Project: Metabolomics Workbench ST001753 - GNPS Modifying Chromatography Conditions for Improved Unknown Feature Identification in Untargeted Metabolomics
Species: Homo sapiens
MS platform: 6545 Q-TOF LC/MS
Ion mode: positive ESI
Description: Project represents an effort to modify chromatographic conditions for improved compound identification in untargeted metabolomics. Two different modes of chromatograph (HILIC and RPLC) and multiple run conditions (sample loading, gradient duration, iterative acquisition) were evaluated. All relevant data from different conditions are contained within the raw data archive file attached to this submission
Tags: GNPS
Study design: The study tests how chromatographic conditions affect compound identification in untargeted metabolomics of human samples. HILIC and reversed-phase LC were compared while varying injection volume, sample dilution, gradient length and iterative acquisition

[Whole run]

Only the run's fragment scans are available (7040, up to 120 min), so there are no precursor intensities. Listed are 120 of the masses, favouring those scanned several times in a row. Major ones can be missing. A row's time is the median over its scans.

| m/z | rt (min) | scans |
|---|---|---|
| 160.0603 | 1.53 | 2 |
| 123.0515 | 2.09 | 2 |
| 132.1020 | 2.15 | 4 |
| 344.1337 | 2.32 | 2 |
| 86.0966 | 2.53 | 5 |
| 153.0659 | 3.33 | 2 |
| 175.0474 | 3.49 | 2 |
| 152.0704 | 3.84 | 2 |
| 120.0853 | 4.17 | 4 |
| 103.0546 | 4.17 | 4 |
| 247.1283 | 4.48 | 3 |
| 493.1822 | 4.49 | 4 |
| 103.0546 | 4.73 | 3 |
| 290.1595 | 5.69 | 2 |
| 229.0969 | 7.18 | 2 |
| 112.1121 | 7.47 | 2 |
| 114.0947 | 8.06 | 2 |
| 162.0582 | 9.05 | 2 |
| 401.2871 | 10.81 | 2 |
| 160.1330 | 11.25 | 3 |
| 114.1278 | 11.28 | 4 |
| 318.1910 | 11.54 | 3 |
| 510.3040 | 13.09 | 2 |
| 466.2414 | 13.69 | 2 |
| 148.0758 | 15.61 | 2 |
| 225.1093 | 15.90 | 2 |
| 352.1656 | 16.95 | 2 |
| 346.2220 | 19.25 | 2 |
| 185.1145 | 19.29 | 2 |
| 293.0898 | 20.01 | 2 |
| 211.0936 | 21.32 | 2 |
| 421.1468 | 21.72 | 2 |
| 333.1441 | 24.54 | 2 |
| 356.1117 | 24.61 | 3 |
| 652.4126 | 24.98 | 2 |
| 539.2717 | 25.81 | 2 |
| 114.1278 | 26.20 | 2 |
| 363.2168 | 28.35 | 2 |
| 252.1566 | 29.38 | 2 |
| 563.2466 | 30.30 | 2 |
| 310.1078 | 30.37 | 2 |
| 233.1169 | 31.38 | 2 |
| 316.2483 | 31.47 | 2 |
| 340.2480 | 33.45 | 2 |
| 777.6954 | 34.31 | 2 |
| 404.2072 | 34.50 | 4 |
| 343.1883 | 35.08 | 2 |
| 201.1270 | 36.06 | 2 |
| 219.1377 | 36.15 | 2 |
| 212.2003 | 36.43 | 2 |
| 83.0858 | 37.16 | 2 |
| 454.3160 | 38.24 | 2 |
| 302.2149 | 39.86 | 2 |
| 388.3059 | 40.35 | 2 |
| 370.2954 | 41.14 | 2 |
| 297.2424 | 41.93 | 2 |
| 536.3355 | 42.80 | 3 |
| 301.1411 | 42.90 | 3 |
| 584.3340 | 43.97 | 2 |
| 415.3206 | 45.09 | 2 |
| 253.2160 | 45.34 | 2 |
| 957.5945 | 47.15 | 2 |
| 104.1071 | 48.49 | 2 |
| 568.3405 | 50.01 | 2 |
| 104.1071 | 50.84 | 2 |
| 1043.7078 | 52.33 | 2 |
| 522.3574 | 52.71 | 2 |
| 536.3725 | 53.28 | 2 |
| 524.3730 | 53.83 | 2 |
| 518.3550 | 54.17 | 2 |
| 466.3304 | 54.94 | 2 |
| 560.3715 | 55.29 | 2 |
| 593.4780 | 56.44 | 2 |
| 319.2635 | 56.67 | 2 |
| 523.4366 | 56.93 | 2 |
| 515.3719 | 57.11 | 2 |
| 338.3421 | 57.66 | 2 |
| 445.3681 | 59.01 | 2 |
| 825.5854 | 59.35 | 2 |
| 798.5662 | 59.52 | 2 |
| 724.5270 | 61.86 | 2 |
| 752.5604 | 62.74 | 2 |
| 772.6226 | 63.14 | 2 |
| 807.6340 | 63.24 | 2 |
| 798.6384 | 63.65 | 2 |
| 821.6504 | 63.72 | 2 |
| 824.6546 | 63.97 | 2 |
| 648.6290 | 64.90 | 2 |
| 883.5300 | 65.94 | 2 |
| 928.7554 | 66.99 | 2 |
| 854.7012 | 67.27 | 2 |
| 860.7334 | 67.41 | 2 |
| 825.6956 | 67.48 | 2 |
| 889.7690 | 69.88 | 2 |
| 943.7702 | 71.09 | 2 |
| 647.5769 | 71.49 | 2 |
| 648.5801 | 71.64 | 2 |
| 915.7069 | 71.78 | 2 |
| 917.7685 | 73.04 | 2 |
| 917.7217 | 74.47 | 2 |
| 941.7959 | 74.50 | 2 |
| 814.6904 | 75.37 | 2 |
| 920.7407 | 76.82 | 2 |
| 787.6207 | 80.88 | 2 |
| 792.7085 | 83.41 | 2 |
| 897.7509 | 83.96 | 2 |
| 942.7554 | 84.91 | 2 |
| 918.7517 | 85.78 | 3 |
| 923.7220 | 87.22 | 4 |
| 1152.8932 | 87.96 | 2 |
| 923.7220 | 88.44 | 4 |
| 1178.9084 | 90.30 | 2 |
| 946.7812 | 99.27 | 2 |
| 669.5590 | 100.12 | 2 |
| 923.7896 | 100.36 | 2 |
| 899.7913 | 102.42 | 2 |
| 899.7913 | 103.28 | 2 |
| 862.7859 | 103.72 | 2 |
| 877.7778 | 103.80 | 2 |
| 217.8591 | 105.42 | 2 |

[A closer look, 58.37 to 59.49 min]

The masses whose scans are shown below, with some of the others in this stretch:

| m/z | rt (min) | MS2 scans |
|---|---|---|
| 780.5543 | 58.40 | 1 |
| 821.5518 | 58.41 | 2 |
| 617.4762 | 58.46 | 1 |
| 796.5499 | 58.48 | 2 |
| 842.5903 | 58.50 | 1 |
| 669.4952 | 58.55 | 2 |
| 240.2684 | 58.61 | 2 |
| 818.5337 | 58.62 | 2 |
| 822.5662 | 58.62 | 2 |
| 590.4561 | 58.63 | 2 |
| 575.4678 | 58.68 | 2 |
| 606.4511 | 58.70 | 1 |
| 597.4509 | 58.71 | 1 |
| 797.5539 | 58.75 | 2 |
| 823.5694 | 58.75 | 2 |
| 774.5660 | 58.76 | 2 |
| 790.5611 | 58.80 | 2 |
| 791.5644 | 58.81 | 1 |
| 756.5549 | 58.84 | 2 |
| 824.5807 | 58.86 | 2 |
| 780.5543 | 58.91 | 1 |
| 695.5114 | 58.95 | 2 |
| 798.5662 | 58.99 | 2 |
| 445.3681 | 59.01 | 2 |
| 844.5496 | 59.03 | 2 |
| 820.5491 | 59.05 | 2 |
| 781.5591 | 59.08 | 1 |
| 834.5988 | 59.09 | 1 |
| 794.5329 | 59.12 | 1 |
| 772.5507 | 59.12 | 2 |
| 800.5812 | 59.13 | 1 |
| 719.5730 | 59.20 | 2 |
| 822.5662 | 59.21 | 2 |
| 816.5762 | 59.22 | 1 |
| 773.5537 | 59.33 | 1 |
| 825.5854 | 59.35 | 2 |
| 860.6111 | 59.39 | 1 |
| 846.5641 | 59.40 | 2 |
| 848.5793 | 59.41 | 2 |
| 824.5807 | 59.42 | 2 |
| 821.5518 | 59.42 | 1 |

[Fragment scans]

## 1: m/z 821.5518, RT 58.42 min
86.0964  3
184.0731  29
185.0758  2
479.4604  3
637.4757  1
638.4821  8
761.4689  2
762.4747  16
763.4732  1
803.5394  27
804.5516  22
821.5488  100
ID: Tentative composition C44H80NNaO9P+. What was isolated is the M+1 isotope of that ion.

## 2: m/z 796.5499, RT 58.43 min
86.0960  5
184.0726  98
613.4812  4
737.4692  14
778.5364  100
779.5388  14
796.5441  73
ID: C44H79NO9P+; most likely C44H78NO9P as [M+H]+. No structure assigned.
Peak assignments:
  86.0960 C5H12N+
  184.0726 C5H15NO4P+
  778.5364 C44H77NO8P+
  796.5441 precursor

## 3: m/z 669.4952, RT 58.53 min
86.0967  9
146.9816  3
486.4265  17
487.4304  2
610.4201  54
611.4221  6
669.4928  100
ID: A weak lead: SM 30:1;O2, C35H71N2O6P, [M+Na]+.
Peak assignments:
  86.0967 C5H12N+
  146.9816 C2H5NaO4P+
  486.4265 C30H57NNaO2+
  610.4201 C32H62NNaO6P+
  669.4928 precursor

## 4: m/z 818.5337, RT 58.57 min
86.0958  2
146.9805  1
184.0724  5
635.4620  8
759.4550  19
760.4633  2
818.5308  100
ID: A weak lead: PC 36:5;O, C44H78NO9P, [M+Na]+. Another ion of the same compound would help confirm this.
Peak assignments:
  86.0958 C5H12N+
  146.9805 C2H5NaO4P+
  759.4550 C41H69NaO9P+
  760.4633 C41H70NaO9P+•
  818.5308 precursor

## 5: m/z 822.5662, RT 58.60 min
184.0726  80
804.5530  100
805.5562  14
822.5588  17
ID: Likely the lipid PC 38:6;O (C46H80NO9P, [M+H]+).
Peak assignments:
  184.0726 C5H15NO4P+
  804.5530 C46H79NO8P+
  822.5588 precursor

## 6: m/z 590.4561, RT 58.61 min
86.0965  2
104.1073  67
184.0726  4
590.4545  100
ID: A weak lead: LPC O-24:2, C32H64NO6P, [M+H]+.
Peak assignments:
  104.1073 C5H14NO+
  184.0726 C5H15NO4P+
  590.4545 precursor

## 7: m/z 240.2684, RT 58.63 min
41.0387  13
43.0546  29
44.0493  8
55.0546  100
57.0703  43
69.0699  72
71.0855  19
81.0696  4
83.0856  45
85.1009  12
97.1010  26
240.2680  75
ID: Composition C16H34N+; not identified further.
Peak assignments:
  41.0387 C3H5+
  43.0546 C3H7+
  44.0493 C2H6N+
  55.0546 C4H7+
  57.0703 C4H9+
  69.0699 C5H9+
  71.0855 C5H11+
  83.0856 C6H11+
  85.1009 C6H13+
  97.1010 C7H13+
  240.2680 precursor

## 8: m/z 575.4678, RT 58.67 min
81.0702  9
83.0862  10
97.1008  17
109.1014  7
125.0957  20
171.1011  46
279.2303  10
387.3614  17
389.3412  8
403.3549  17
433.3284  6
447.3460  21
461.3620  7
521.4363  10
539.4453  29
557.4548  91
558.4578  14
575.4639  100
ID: Composition C36H63O5+; not identified further.
Peak assignments:
  81.0702 C6H9+
  83.0862 C6H11+
  97.1008 C7H13+
  109.1014 C8H13+
  125.0957 C8H13O+
  171.1011 C9H15O3+
  279.2303 C18H31O2+
  387.3614 C27H47O+
  389.3412 C26H45O2+
  403.3549 C27H47O2+
  433.3284 C27H45O4+
  447.3460 C28H47O4+
  461.3620 C29H49O4+
  521.4363 C36H57O2+
  539.4453 C36H59O3+
  557.4548 C36H61O4+
  575.4639 precursor

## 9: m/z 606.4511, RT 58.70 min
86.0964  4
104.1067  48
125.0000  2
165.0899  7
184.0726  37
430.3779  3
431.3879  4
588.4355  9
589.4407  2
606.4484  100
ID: Lipid: LPC 24:1 (C32H64NO7P, [M+H]+). Double-bond position and branching are not determined.
Peak assignments:
  86.0964 C5H12N+
  104.1067 C5H14NO+
  165.0899 C10H13O2+
  184.0726 C5H15NO4P+
  431.3879 C29H51O2+
  588.4355 C32H63NO6P+
  606.4484 precursor

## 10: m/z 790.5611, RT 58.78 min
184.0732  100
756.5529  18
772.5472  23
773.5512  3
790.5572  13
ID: Tentative composition C42H81NO10P+.
Peak assignments:
  184.0732 C5H15NO4P+
  772.5472 C42H79NO9P+
  790.5572 precursor

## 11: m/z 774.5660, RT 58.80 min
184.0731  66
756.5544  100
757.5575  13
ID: C42H81NO9P+; most likely C42H80NO9P as [M+H]+. No structure assigned. Class: Glycerophospholipids.
Peak assignments:
  184.0731 C5H15NO4P+
  756.5544 C42H79NO8P+

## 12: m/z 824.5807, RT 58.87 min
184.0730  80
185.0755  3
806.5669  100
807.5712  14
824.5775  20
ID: Likely the lipid PC 38:5;O (C46H82NO9P, [M+H]+).
Peak assignments:
  184.0730 C5H15NO4P+
  806.5669 C46H81NO8P+
  824.5775 precursor

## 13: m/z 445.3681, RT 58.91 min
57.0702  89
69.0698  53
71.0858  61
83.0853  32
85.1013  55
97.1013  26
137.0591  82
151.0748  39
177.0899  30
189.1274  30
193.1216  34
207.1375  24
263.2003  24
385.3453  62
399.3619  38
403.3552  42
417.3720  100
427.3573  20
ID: Composition C29H49O3+; not identified further.
Peak assignments:
  57.0702 C4H9+
  69.0698 C5H9+
  71.0858 C5H11+
  83.0853 C6H11+
  85.1013 C6H13+
  97.1013 C7H13+
  137.0591 C8H9O2+
  151.0748 C9H11O2+
  177.0899 C11H13O2+
  189.1274 C13H17O+
  193.1216 C12H17O2+
  207.1375 C13H19O2+
  263.2003 C17H27O2+
  385.3453 C27H45O+
  399.3619 C28H47O+
  403.3552 C27H47O2+
  417.3720 C28H49O2+
  427.3573 C29H47O2+

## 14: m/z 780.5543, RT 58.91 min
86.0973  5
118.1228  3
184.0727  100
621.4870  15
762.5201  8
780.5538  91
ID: [M+H]+ of PC 36:5, C44H78NO8P (rule-based lipid annotation). Sum composition; the individual chains are not resolved.
Peak assignments:
  184.0727 C5H15NO4P+
  780.5538 precursor

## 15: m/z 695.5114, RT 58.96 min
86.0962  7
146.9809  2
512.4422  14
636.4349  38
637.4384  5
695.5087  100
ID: C37H73N2NaO6P+; most likely C37H73N2O6P as [M+Na]+. No structure assigned. Class: Sphingolipids.
Peak assignments:
  86.0962 C5H12N+
  146.9809 C2H5NaO4P+
  512.4422 C32H59NNaO2+
  636.4349 C34H64NNaO6P+
  695.5087 precursor

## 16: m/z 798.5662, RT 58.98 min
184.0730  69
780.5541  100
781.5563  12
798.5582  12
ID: [M+H]+ of PC 36:4;O, C44H80NO9P.
Peak assignments:
  184.0730 C5H15NO4P+
  780.5541 C44H79NO8P+
  798.5582 precursor

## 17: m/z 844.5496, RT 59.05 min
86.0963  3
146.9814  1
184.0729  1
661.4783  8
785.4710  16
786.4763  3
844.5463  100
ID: [M+Na]+ of PC 38:6;O, C46H80NO9P.
Peak assignments:
  86.0963 C5H12N+
  785.4710 C43H71NaO9P+
  844.5463 precursor

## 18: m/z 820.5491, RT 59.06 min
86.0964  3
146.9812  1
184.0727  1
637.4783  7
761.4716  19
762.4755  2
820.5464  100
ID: Elutes with scan 16, and together they fit one molecule, C44H80NO9P, as [M+H]+ there and [M+Na]+ here. The ion is then C44H80NNaO9P+.
Peak assignments:
  86.0964 C5H12N+
  761.4716 C41H71NaO9P+
  820.5464 precursor

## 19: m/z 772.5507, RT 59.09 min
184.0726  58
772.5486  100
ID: Likely the lipid PC 34:3;O (C42H78NO9P, [M+H]+).
Peak assignments:
  184.0726 C5H15NO4P+
  772.5486 precursor

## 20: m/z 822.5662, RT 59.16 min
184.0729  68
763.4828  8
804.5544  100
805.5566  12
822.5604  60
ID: Likely the lipid PC 38:6;O (C46H80NO9P, [M+H]+).
Peak assignments:
  184.0729 C5H15NO4P+
  804.5544 C46H79NO8P+
  822.5604 precursor

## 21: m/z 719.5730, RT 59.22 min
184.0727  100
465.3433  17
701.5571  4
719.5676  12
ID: C39H80N2O7P+; most likely C39H79N2O7P as [M+H]+. No structure assigned.
Peak assignments:
  184.0727 C5H15NO4P+
  465.3433 C23H50N2O5P+
  701.5571 C39H78N2O6P+
  719.5676 precursor

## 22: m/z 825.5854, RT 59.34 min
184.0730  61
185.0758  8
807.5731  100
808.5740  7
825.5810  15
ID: Likely the lipid PC 38:5;O (C46H82NO9P, [M+H]+). What was isolated is the M+1 isotope of that ion.

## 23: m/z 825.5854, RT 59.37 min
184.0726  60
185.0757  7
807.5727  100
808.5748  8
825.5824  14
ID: Likely the lipid PC 38:5;O (C46H82NO9P, [M+H]+). What was isolated is the M+1 isotope of that ion.

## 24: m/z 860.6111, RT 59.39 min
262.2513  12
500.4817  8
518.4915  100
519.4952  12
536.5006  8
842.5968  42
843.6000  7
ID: A weak lead: Hex2Cer 34:2;O2, C46H85NO13, [M+H]+.
Peak assignments:
  262.2513 C18H32N+
  500.4817 C34H62NO+
  518.4915 C34H64NO2+
  536.5006 C34H66NO3+
  842.5968 C46H84NO12+

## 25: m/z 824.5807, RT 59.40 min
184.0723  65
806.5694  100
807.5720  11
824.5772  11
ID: Likely the lipid PC 38:5;O (C46H82NO9P, [M+H]+).
Peak assignments:
  184.0723 C5H15NO4P+
  806.5694 C46H81NO8P+
  824.5772 precursor

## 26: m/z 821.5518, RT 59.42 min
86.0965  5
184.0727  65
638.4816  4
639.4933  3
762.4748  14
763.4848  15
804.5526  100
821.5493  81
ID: Tentative composition C44H80NNaO9P+. What was isolated is the M+1 isotope of that ion.

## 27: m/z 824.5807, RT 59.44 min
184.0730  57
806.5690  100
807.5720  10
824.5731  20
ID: Likely the lipid PC 38:5;O (C46H82NO9P, [M+H]+).
Peak assignments:
  184.0730 C5H15NO4P+
  806.5690 C46H81NO8P+
  824.5731 precursor

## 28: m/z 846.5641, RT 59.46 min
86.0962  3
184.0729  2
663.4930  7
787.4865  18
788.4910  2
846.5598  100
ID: Comes out with scan 25, and the two masses fit one molecule, C46H82NO9P, as [M+H]+ there and [M+Na]+ here. [M+Na]+ of PC 38:5;O, C46H82NO9P.
Peak assignments:
  86.0962 C5H12N+
  787.4865 C43H73NaO9P+
  846.5598 precursor

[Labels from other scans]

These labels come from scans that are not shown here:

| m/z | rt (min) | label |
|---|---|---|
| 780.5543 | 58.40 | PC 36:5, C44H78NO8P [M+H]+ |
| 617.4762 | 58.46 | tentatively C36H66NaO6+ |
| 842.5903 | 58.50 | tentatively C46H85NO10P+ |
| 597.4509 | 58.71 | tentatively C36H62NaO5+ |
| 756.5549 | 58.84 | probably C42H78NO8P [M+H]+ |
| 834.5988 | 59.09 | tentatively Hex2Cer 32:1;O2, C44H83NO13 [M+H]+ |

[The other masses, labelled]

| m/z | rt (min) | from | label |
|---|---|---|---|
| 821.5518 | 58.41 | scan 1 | perhaps an isotope peak of C44H80NNaO9P+ |
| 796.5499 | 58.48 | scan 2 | probably C44H78NO9P [M+H]+ |
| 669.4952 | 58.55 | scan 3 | tentatively SM 30:1;O2, C35H71N2O6P [M+Na]+ |
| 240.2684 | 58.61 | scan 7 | C16H34N+ |
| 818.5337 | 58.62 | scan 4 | tentatively PC 36:5;O, C44H78NO9P [M+Na]+ |
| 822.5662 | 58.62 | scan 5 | likely PC 38:6;O, C46H80NO9P [M+H]+ |
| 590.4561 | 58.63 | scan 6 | tentatively LPC O-24:2, C32H64NO6P [M+H]+ |
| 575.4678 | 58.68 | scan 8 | C36H63O5+ |
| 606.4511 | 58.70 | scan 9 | LPC 24:1, C32H64NO7P [M+H]+ |
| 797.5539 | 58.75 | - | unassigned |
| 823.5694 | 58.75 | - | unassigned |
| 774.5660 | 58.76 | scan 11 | probably C42H80NO9P [M+H]+ |
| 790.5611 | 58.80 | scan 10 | tentatively C42H81NO10P+ |
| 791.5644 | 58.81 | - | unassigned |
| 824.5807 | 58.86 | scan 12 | likely PC 38:5;O, C46H82NO9P [M+H]+ |
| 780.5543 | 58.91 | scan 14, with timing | PC 36:5, C44H78NO8P [M+H]+, though it may just be [M+H-H2O]+ of the molecule that gives 798.5662 (PC 36:4;O) |
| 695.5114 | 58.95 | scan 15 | probably C37H73N2O6P [M+Na]+ |
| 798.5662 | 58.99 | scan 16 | PC 36:4;O, C44H80NO9P [M+H]+ |
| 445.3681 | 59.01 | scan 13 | C29H49O3+ |
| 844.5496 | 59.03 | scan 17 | PC 38:6;O, C46H80NO9P [M+Na]+ |
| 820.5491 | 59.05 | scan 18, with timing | probably [M+Na]+ of the molecule that gives 798.5662 (PC 36:4;O) |
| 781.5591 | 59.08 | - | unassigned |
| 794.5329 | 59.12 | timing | probably [M+Na]+ of the molecule that gives 772.5507 (likely PC 34:3;O) |
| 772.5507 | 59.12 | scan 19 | likely PC 34:3;O, C42H78NO9P [M+H]+ |
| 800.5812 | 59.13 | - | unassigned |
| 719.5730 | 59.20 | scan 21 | probably C39H79N2O7P [M+H]+ |
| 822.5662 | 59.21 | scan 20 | likely PC 38:6;O, C46H80NO9P [M+H]+ |
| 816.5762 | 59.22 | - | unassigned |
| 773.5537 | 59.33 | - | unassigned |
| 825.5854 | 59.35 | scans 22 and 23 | perhaps an isotope peak of C46H83NO9P+ |
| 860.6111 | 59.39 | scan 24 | tentatively Hex2Cer 34:2;O2, C46H85NO13 [M+H]+ |
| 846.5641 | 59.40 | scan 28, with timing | probably [M+Na]+ of the molecule that gives 824.5807 (likely PC 38:5;O) |
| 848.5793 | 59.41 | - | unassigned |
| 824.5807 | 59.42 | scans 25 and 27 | likely PC 38:5;O, C46H82NO9P [M+H]+ |
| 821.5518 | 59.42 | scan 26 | perhaps an isotope peak of C44H80NNaO9P+ |

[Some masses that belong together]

- At 58.99 min, 2 masses probably come from one molecule, PC 36:4;O (C44H80NO9P): 798.5662 [M+H]+ and 820.5491 [M+Na]+.
- At 59.12 min, 2 masses probably come from one molecule, likely PC 34:3;O (C42H78NO9P): 772.5507 [M+H]+ and 794.5329 [M+Na]+.
- At 59.42 min, 2 masses probably come from one molecule, likely PC 38:5;O (C46H82NO9P): 824.5807 [M+H]+ and 846.5641 [M+Na]+.